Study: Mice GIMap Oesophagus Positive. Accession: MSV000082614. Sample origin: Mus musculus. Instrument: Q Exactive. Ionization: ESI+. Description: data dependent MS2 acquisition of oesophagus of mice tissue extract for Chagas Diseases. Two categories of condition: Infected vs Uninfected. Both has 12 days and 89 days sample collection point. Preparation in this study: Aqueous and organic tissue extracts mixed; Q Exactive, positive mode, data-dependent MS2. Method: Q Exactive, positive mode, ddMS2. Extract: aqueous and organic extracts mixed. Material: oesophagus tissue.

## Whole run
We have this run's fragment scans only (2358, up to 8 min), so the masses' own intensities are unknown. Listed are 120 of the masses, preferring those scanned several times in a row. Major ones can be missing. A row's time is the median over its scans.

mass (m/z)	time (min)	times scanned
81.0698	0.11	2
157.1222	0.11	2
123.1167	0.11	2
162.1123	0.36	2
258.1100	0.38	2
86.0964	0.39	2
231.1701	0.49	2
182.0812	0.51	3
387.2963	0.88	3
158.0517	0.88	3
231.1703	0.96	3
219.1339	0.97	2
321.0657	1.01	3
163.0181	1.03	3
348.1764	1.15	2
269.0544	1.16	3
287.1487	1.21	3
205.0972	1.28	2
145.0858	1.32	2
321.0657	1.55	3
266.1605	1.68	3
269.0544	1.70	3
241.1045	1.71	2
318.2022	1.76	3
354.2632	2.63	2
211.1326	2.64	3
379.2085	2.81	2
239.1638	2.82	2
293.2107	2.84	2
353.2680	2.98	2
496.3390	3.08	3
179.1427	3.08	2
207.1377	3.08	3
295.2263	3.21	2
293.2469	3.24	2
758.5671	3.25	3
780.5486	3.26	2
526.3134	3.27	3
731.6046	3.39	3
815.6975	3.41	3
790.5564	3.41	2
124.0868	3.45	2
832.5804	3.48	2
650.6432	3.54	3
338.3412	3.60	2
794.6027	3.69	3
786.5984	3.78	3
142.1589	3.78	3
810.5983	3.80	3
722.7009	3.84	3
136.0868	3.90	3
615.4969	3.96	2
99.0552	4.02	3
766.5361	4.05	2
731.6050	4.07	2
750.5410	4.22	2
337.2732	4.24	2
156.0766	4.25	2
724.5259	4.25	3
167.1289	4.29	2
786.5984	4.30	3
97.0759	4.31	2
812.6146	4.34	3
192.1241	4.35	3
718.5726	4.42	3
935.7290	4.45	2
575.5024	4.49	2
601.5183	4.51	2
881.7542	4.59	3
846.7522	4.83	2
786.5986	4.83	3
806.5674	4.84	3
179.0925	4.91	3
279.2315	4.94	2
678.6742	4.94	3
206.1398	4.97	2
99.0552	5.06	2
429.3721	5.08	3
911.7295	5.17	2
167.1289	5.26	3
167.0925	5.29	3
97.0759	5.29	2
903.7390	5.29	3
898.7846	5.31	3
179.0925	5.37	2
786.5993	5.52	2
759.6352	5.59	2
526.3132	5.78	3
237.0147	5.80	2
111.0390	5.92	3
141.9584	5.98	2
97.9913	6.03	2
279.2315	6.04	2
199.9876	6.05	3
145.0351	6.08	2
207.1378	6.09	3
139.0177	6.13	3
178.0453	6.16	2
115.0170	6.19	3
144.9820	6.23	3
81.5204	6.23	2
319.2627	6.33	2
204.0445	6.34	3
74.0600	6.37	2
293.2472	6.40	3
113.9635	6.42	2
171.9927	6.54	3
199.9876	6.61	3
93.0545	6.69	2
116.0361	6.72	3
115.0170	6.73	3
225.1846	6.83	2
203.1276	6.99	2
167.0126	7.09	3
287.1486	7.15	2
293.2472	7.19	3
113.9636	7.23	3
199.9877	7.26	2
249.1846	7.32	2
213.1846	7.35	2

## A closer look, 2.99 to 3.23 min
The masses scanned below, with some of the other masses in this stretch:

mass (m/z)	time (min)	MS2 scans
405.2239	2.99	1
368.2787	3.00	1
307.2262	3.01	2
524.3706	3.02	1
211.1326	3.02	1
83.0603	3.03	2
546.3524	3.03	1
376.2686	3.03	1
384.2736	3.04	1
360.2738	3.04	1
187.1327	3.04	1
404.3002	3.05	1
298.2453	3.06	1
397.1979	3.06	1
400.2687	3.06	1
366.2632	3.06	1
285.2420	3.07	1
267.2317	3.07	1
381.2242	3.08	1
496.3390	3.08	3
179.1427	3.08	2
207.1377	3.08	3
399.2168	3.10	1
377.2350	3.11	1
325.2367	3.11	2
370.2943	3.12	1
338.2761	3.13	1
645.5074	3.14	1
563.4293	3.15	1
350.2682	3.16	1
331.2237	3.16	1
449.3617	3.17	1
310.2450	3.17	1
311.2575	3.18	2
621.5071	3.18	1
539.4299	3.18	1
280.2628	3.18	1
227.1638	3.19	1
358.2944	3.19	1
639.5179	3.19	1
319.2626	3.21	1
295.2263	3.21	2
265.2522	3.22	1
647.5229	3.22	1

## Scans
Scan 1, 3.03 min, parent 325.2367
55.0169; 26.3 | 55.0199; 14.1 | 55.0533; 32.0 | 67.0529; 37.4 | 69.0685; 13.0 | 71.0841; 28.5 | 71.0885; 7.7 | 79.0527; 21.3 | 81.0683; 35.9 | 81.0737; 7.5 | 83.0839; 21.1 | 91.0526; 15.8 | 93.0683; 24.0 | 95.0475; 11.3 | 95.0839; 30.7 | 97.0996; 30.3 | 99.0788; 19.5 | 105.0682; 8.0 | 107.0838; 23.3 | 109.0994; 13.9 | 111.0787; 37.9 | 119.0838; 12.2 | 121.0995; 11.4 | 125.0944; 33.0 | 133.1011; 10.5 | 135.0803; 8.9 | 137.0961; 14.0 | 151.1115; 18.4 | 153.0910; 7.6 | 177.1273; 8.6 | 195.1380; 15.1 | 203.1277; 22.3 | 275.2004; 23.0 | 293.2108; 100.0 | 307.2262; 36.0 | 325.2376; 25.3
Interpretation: Composition C19H33O4+; not identified further. A better scan would help confirm this.

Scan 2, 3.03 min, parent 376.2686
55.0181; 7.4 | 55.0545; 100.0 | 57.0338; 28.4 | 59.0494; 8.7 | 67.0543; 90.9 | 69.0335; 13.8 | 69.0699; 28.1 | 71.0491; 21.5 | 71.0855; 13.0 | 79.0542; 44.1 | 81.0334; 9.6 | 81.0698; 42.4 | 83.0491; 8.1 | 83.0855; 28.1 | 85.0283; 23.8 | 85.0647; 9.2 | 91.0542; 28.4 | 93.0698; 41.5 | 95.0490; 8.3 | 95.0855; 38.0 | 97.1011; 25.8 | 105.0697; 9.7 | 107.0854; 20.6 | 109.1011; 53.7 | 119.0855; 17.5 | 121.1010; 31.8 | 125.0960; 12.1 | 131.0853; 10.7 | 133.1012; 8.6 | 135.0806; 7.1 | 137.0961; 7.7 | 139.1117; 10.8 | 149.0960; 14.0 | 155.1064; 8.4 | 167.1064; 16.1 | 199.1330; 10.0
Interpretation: Ion C19H38NO6+, likely [M+NH4]+ of C19H34O6; structure open.
Assigned peaks: 199.1330 = C11H19O3+; 167.1064 = C10H15O2+; 155.1064 = C9H15O2+; 149.0960 = C10H13O+; 139.1117 = C9H15O+; 137.0961 = C9H13O+; 135.0806 = C9H11O+; 133.1012 = C10H13+; 131.0853 = C10H11+; 125.0960 = C8H13O+; 119.0855 = C9H11+; 109.1011 = C8H13+; 107.0854 = C8H11+; 105.0697 = C8H9+; 97.1011 = C7H13+; 95.0855 = C7H11+; 95.0490 = C6H7O+; 93.0698 = C7H9+; 91.0542 = C7H7+; 85.0647 = C5H9O+; 85.0283 = C4H5O2+; 83.0855 = C6H11+; 83.0491 = C5H7O+; 81.0698 = C6H9+; 81.0334 = C5H5O+; 79.0542 = C6H7+; 71.0855 = C5H11+; 71.0491 = C4H7O+; 69.0699 = C5H9+; 69.0335 = C4H5O+; 67.0543 = C5H7+; 59.0494 = C3H7O+; 57.0338 = C3H5O+; 55.0545 = C4H7+; 55.0181 = C3H3O+

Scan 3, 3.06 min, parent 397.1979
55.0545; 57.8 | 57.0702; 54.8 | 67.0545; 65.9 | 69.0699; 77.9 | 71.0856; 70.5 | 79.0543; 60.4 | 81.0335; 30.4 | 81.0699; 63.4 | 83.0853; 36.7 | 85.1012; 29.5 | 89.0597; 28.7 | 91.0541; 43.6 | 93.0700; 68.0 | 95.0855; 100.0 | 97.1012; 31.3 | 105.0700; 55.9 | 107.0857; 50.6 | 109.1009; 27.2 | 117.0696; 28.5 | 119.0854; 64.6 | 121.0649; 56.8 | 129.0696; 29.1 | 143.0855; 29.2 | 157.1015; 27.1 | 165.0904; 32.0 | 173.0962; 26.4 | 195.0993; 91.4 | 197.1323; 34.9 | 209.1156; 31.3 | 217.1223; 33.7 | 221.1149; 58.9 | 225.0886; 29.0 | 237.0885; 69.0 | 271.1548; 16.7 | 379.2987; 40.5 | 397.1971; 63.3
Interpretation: Elutes with scan 2, and together they fit one molecule, C19H34O6, as [M+NH4]+ there and [M+K]+ here. That would make the ion C19H34KO6+.
Assigned peaks: 397.1971 = precursor; 237.0885 = C11H18KO3+; 225.0886 = C10H18KO3+; 217.1223 = C14H17O2+; 197.1323 = C15H17+; 173.0962 = C12H13O+; 165.0904 = C10H13O2+; 157.1015 = C12H13+; 143.0855 = C11H11+; 129.0696 = C10H9+; 121.0649 = C8H9O+; 119.0854 = C9H11+; 117.0696 = C9H9+; 109.1009 = C8H13+; 107.0857 = C8H11+; 105.0700 = C8H9+; 97.1012 = C7H13+; 95.0855 = C7H11+; 93.0700 = C7H9+; 91.0541 = C7H7+; 89.0597 = C4H9O2+; 85.1012 = C6H13+; 83.0853 = C6H11+; 81.0699 = C6H9+; 81.0335 = C5H5O+; 79.0543 = C6H7+; 71.0856 = C5H11+; 69.0699 = C5H9+; 67.0545 = C5H7+; 57.0702 = C4H9+; 55.0545 = C4H7+

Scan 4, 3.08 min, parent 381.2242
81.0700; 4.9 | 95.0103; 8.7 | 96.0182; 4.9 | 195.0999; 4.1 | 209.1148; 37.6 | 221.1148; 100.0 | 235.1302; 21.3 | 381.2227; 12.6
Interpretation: Elutes with scan 2, and the two masses fit one molecule, C19H34O6, as [M+NH4]+ there and [M+Na]+ here. That would make the ion C19H34NaO6+.
Assigned peaks: 381.2227 = precursor; 235.1302 = C12H20NaO3+; 221.1148 = C11H18NaO3+; 209.1148 = C10H18NaO3+; 195.0999 = C9H16NaO3+; 95.0103 = C3H4NaO2+; 81.0700 = C6H9+

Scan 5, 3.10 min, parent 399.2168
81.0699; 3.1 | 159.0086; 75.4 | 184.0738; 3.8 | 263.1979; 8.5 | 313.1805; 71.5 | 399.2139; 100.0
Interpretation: Unknown.

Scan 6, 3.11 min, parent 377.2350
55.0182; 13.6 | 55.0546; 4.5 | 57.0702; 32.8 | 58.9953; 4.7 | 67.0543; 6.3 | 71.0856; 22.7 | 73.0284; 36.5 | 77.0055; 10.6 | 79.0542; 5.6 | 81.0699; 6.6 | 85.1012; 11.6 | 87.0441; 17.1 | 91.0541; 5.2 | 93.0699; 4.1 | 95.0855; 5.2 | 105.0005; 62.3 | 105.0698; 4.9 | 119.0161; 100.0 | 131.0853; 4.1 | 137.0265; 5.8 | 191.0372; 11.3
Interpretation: Ion C19H37O5S+, likely [M+H]+ of C19H36O5S; structure open. Class: Carboxylic acids and derivatives.
Assigned peaks: 191.0372 = C7H11O4S+; 137.0265 = C4H9O3S+; 131.0853 = C10H11+; 119.0161 = C4H7O2S+; 105.0698 = C8H9+; 105.0005 = C3H5O2S+; 95.0855 = C7H11+; 93.0699 = C7H9+; 91.0541 = C7H7+; 87.0441 = C4H7O2+; 85.1012 = C6H13+; 81.0699 = C6H9+; 79.0542 = C6H7+; 77.0055 = C2H5OS+; 73.0284 = C3H5O2+; 71.0856 = C5H11+; 67.0543 = C5H7+; 58.9953 = C2H3S+; 57.0702 = C4H9+; 55.0546 = C4H7+; 55.0182 = C3H3O+

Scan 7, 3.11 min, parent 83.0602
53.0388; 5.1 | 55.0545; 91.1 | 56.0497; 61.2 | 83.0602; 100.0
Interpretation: Ion C4H7N2+, likely [M+H]+ of C4H6N2; structure open.

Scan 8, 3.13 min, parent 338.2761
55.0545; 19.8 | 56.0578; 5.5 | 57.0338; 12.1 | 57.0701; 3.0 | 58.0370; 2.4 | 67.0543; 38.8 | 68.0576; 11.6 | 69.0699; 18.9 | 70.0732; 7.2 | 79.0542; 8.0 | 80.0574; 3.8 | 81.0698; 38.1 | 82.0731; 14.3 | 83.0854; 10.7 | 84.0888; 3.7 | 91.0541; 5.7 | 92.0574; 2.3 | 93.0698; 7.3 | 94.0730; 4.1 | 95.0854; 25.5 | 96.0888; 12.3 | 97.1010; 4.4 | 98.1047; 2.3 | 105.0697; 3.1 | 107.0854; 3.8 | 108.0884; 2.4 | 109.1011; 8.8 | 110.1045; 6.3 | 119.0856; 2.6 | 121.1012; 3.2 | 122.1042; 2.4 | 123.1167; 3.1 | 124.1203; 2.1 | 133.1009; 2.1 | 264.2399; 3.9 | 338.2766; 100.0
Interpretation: Tentatively the lipid MG 18:2 (C21H38O4, [M+H-H2O]+). The selected precursor is its M+1 isotope peak.

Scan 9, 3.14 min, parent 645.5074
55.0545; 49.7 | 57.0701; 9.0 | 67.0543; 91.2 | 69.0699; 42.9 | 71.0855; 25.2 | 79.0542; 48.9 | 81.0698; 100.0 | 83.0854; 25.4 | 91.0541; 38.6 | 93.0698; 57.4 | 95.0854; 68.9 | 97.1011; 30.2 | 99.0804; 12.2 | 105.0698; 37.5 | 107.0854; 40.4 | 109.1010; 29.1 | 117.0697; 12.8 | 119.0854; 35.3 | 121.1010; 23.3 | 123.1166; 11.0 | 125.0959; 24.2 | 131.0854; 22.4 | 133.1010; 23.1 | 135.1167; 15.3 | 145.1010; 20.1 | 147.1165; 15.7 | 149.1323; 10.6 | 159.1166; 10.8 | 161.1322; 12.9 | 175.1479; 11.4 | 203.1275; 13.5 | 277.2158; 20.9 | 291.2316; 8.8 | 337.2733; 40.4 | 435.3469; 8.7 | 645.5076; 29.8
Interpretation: Ion formula probably C40H69O6+.
Assigned peaks: 645.5076 = precursor; 435.3469 = C27H47O4+; 337.2733 = C21H37O3+; 291.2316 = C19H31O2+; 277.2158 = C18H29O2+; 203.1275 = C10H19O4+; 175.1479 = C13H19+; 161.1322 = C12H17+; 159.1166 = C12H15+; 149.1323 = C11H17+; 147.1165 = C11H15+; 145.1010 = C11H13+; 135.1167 = C10H15+; 133.1010 = C10H13+; 131.0854 = C10H11+; 125.0959 = C8H13O+; 123.1166 = C9H15+; 119.0854 = C9H11+; 117.0697 = C9H9+; 109.1010 = C8H13+; 107.0854 = C8H11+; 105.0698 = C8H9+; 99.0804 = C6H11O+; 97.1011 = C7H13+; 95.0854 = C7H11+; 93.0698 = C7H9+; 91.0541 = C7H7+; 83.0854 = C6H11+; 81.0698 = C6H9+; 79.0542 = C6H7+; 71.0855 = C5H11+; 69.0699 = C5H9+; 67.0543 = C5H7+; 57.0701 = C4H9+; 55.0545 = C4H7+

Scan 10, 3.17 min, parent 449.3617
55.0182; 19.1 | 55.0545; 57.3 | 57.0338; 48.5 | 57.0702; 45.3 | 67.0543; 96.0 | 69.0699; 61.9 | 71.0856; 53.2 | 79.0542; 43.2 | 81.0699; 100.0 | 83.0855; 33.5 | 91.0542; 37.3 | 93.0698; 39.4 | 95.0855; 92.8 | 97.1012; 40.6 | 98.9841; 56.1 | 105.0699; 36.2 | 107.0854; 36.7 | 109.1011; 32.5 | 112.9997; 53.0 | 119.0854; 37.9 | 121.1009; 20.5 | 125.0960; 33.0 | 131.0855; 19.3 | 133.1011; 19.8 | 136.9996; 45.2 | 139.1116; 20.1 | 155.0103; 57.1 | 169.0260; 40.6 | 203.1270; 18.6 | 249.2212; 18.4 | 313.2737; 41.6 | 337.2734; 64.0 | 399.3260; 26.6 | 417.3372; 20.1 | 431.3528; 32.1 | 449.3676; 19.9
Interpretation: Ion formula probably C28H49O4+.
Assigned peaks: 449.3676 = precursor; 431.3528 = C28H47O3+; 417.3372 = C27H45O3+; 399.3260 = C27H43O2+; 337.2734 = C21H37O3+; 313.2737 = C19H37O3+; 249.2212 = C17H29O+; 203.1270 = C10H19O4+; 139.1116 = C9H15O+; 133.1011 = C10H13+; 131.0855 = C10H11+; 125.0960 = C8H13O+; 119.0854 = C9H11+; 109.1011 = C8H13+; 107.0854 = C8H11+; 105.0699 = C8H9+; 97.1012 = C7H13+; 95.0855 = C7H11+; 93.0698 = C7H9+; 91.0542 = C7H7+; 83.0855 = C6H11+; 81.0699 = C6H9+; 79.0542 = C6H7+; 71.0856 = C5H11+; 69.0699 = C5H9+; 67.0543 = C5H7+; 57.0702 = C4H9+; 57.0338 = C3H5O+; 55.0545 = C4H7+; 55.0182 = C3H3O+

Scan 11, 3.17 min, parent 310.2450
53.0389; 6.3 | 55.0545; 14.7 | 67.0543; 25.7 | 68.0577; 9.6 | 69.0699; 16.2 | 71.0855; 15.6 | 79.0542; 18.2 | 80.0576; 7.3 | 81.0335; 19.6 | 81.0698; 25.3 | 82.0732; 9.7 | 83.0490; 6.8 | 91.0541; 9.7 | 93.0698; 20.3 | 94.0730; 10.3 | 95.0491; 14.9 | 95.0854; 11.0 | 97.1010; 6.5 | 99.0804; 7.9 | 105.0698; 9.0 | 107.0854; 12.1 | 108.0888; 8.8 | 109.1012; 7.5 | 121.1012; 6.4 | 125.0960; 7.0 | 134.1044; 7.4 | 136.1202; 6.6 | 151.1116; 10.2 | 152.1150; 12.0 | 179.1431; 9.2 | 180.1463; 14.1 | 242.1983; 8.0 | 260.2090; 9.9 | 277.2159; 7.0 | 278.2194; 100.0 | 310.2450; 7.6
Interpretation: Ion formula probably C19H33O3+. The selected precursor is its M+1 isotope peak.

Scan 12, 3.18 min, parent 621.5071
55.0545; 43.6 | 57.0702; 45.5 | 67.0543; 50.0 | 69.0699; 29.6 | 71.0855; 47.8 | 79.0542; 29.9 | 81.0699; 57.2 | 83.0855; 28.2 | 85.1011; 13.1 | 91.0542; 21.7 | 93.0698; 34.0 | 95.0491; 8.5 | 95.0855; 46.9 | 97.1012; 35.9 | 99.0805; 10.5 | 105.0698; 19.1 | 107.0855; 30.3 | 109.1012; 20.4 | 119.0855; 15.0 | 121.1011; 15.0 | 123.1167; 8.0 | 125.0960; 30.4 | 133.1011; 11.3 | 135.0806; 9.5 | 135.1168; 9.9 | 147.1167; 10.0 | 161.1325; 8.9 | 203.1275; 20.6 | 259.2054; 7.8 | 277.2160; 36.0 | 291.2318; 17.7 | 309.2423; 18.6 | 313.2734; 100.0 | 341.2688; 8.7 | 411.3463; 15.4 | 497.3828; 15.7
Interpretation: Ion formula probably C38H69O6+.
Assigned peaks: 497.3828 = C29H53O6+; 411.3463 = C25H47O4+; 341.2688 = C20H37O4+; 313.2734 = C19H37O3+; 309.2423 = C19H33O3+; 291.2318 = C19H31O2+; 277.2160 = C18H29O2+; 259.2054 = C18H27O+; 203.1275 = C10H19O4+; 161.1325 = C12H17+; 147.1167 = C11H15+; 135.1168 = C10H15+; 135.0806 = C9H11O+; 133.1011 = C10H13+; 125.0960 = C8H13O+; 123.1167 = C9H15+; 119.0855 = C9H11+; 109.1012 = C8H13+; 107.0855 = C8H11+; 105.0698 = C8H9+; 99.0805 = C6H11O+; 97.1012 = C7H13+; 95.0855 = C7H11+; 95.0491 = C6H7O+; 93.0698 = C7H9+; 91.0542 = C7H7+; 85.1011 = C6H13+; 83.0855 = C6H11+; 81.0699 = C6H9+; 79.0542 = C6H7+; 71.0855 = C5H11+; 69.0699 = C5H9+; 67.0543 = C5H7+; 57.0702 = C4H9+; 55.0545 = C4H7+

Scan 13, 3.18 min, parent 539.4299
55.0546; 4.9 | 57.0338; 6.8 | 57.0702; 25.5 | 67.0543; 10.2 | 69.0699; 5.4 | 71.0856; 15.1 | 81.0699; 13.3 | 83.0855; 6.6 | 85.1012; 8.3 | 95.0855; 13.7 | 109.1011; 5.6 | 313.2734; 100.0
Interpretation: Ion C32H59O6+; neutral C32H58O6, RDBE 4; structure open.
Assigned peaks: 313.2734 = C19H37O3+; 109.1011 = C8H13+; 95.0855 = C7H11+; 85.1012 = C6H13+; 83.0855 = C6H11+; 81.0699 = C6H9+; 71.0856 = C5H11+; 69.0699 = C5H9+; 67.0543 = C5H7+; 57.0702 = C4H9+; 57.0338 = C3H5O+; 55.0546 = C4H7+

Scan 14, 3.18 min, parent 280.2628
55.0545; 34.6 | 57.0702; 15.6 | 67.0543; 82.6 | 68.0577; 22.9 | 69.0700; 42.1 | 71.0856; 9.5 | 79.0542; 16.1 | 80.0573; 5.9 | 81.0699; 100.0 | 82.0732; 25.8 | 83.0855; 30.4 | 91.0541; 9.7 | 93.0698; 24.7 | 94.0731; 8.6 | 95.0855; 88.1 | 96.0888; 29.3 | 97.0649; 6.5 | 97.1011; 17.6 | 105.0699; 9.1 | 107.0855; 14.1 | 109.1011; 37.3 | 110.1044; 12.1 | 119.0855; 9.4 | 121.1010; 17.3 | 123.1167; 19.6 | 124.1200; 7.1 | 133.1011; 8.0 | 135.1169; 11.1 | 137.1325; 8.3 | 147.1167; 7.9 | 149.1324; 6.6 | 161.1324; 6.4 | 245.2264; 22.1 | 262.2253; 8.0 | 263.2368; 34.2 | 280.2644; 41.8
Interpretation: Composition C18H34NO+; not identified further. Class: Fatty Acyls.
Assigned peaks: 280.2644 = precursor; 263.2368 = C18H31O+; 245.2264 = C18H29+; 149.1324 = C11H17+; 147.1167 = C11H15+; 137.1325 = C10H17+; 135.1169 = C10H15+; 133.1011 = C10H13+; 123.1167 = C9H15+; 119.0855 = C9H11+; 109.1011 = C8H13+; 107.0855 = C8H11+; 105.0699 = C8H9+; 97.1011 = C7H13+; 97.0649 = C6H9O+; 95.0855 = C7H11+; 93.0698 = C7H9+; 91.0541 = C7H7+; 83.0855 = C6H11+; 81.0699 = C6H9+; 79.0542 = C6H7+; 71.0856 = C5H11+; 69.0700 = C5H9+; 67.0543 = C5H7+; 57.0702 = C4H9+; 55.0545 = C4H7+

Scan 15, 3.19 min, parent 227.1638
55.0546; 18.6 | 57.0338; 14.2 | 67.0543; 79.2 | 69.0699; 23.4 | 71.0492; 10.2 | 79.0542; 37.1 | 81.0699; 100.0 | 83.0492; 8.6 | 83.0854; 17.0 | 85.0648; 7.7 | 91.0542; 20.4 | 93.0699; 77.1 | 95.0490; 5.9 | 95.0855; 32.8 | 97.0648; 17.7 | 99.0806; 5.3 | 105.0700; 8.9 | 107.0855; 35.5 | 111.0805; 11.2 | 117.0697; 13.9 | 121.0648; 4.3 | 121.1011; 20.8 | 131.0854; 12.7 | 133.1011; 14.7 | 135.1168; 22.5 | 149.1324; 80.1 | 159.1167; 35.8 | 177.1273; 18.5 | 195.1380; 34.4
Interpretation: Ion C13H23O3+, likely [M+H]+ of C13H22O3; structure open. Class: Fatty Acyls.
Assigned peaks: 195.1380 = C12H19O2+; 177.1273 = C12H17O+; 159.1167 = C12H15+; 149.1324 = C11H17+; 135.1168 = C10H15+; 133.1011 = C10H13+; 131.0854 = C10H11+; 121.0648 = C8H9O+; 117.0697 = C9H9+; 111.0805 = C7H11O+; 107.0855 = C8H11+; 105.0700 = C8H9+; 99.0806 = C6H11O+; 97.0648 = C6H9O+; 95.0855 = C7H11+; 95.0490 = C6H7O+; 93.0699 = C7H9+; 91.0542 = C7H7+; 85.0648 = C5H9O+; 83.0854 = C6H11+; 83.0492 = C5H7O+; 81.0699 = C6H9+; 79.0542 = C6H7+; 71.0492 = C4H7O+; 69.0699 = C5H9+; 67.0543 = C5H7+; 57.0338 = C3H5O+; 55.0546 = C4H7+

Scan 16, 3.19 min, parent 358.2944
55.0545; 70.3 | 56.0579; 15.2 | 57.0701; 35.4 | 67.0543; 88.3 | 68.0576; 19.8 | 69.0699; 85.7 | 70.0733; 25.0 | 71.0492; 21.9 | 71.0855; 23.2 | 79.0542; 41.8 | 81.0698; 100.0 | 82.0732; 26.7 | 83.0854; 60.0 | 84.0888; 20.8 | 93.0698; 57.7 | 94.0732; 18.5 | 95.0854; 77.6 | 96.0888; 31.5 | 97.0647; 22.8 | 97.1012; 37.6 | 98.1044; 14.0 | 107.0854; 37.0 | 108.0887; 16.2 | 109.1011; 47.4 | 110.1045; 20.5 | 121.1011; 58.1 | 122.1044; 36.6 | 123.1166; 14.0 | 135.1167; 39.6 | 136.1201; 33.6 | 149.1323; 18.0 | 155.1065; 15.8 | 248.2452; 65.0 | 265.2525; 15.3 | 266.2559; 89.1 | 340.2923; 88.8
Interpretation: Ion formula probably C20H40NO4+. Another ion of the same compound would help confirm this.
Assigned peaks: 265.2525 = C18H33O+; 155.1065 = C9H15O2+; 149.1323 = C11H17+; 135.1167 = C10H15+; 123.1166 = C9H15+; 109.1011 = C8H13+; 107.0854 = C8H11+; 97.1012 = C7H13+; 97.0647 = C6H9O+; 95.0854 = C7H11+; 93.0698 = C7H9+; 83.0854 = C6H11+; 81.0698 = C6H9+; 79.0542 = C6H7+; 71.0855 = C5H11+; 71.0492 = C4H7O+; 69.0699 = C5H9+; 67.0543 = C5H7+; 57.0701 = C4H9+; 55.0545 = C4H7+

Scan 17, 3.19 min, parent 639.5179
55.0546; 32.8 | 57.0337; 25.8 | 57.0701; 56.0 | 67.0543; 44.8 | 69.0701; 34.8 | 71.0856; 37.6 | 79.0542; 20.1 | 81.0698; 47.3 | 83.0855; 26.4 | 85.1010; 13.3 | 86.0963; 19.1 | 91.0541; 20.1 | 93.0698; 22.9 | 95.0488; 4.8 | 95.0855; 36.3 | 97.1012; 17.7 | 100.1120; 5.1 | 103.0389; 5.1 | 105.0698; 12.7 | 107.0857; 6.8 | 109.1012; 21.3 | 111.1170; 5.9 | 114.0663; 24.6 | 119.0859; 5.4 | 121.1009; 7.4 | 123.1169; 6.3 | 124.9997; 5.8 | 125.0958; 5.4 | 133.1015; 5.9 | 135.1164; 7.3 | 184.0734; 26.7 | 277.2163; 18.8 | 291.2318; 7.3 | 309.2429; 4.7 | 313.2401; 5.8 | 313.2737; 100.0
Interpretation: Low-mass fragments fit 135.1164 C10H15+, 133.1015 C10H13+, 125.0958 C8H13O+, 123.1169 C9H15+, 119.0859 C9H11+, 114.0663 C4H8N3O+, 111.1170 C8H15+, 109.1012 C8H13+, 107.0857 C8H11+, 105.0698 C8H9+, 103.0389 C4H7O3+, 100.1120 C6H14N+, 97.1012 C7H13+, 95.0855 C7H11+, 93.0698 C7H9+, 91.0541 C7H7+, 86.0963 C5H12N+, 85.1010 C6H13+, 83.0855 C6H11+, 81.0698 C6H9+, 79.0542 C6H7+, 71.0856 C5H11+, 69.0701 C5H9+, 67.0543 C5H7+, 57.0701 C4H9+, 57.0337 C3H5O+, 55.0546 C4H7+.

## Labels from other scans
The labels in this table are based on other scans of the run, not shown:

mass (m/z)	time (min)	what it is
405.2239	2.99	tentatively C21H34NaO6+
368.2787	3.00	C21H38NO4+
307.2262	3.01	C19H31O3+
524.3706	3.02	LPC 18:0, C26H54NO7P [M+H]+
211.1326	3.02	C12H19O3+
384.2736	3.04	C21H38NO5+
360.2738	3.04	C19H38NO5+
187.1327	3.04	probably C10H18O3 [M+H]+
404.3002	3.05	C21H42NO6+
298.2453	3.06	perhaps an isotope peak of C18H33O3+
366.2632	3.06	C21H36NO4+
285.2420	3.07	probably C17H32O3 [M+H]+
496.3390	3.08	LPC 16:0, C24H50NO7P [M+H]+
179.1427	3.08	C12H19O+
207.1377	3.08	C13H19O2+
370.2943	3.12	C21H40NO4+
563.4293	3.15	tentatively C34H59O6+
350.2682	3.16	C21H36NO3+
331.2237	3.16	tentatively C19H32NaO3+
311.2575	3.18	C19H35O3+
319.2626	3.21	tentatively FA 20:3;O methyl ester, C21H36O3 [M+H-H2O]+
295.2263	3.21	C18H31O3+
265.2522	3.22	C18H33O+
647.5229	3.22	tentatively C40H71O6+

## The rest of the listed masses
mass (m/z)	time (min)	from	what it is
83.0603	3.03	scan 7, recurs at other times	probably C4H6N2 [M+H]+ (perhaps background, or a peak's tail)
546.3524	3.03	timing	probably [M+Na]+ of the molecule that gives 524.3706 (LPC 18:0)
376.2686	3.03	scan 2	probably C19H34O6 [M+NH4]+
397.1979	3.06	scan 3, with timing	probably [M+K]+ of the molecule that gives 376.2686 (C19H34O6)
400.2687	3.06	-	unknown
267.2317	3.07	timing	probably [M+H-H2O]+ of the molecule that gives 285.2420 (C17H32O3)
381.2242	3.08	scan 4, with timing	probably [M+Na]+ of the molecule that gives 376.2686 (C19H34O6)
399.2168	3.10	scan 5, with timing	probably [M+Na]+ of the molecule that gives 377.2350 (C19H36O5S)
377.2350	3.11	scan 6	probably C19H36O5S [M+H]+
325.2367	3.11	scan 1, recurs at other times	probably C19H33O4+ (perhaps background, or a peak's tail)
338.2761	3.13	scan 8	perhaps an isotope peak of C21H37O3+
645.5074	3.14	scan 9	tentatively C40H69O6+
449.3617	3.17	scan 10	tentatively C28H49O4+
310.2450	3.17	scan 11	perhaps an isotope peak of C19H33O3+
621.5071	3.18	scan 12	tentatively C38H69O6+
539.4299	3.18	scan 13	C32H59O6+
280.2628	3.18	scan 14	C18H34NO+
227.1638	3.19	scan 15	probably C13H22O3 [M+H]+
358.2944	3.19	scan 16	tentatively C20H40NO4+
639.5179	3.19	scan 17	unknown

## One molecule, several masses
- At 3.02 min, 2 masses probably come from one molecule, LPC 18:0 (C26H54NO7P): 524.3706 [M+H]+ and 546.3524 [M+Na]+.
- At 3.03 min, 3 masses probably come from one molecule, C19H34O6: 376.2686 [M+NH4]+, 381.2242 [M+Na]+ and 397.1979 [M+K]+.
- At 3.07 min, 2 masses probably come from one molecule, C17H32O3: 285.2420 [M+H]+ and 267.2317 [M+H-H2O]+.
- At 3.11 min, 2 masses probably come from one molecule, C19H36O5S: 377.2350 [M+H]+ and 399.2168 [M+Na]+.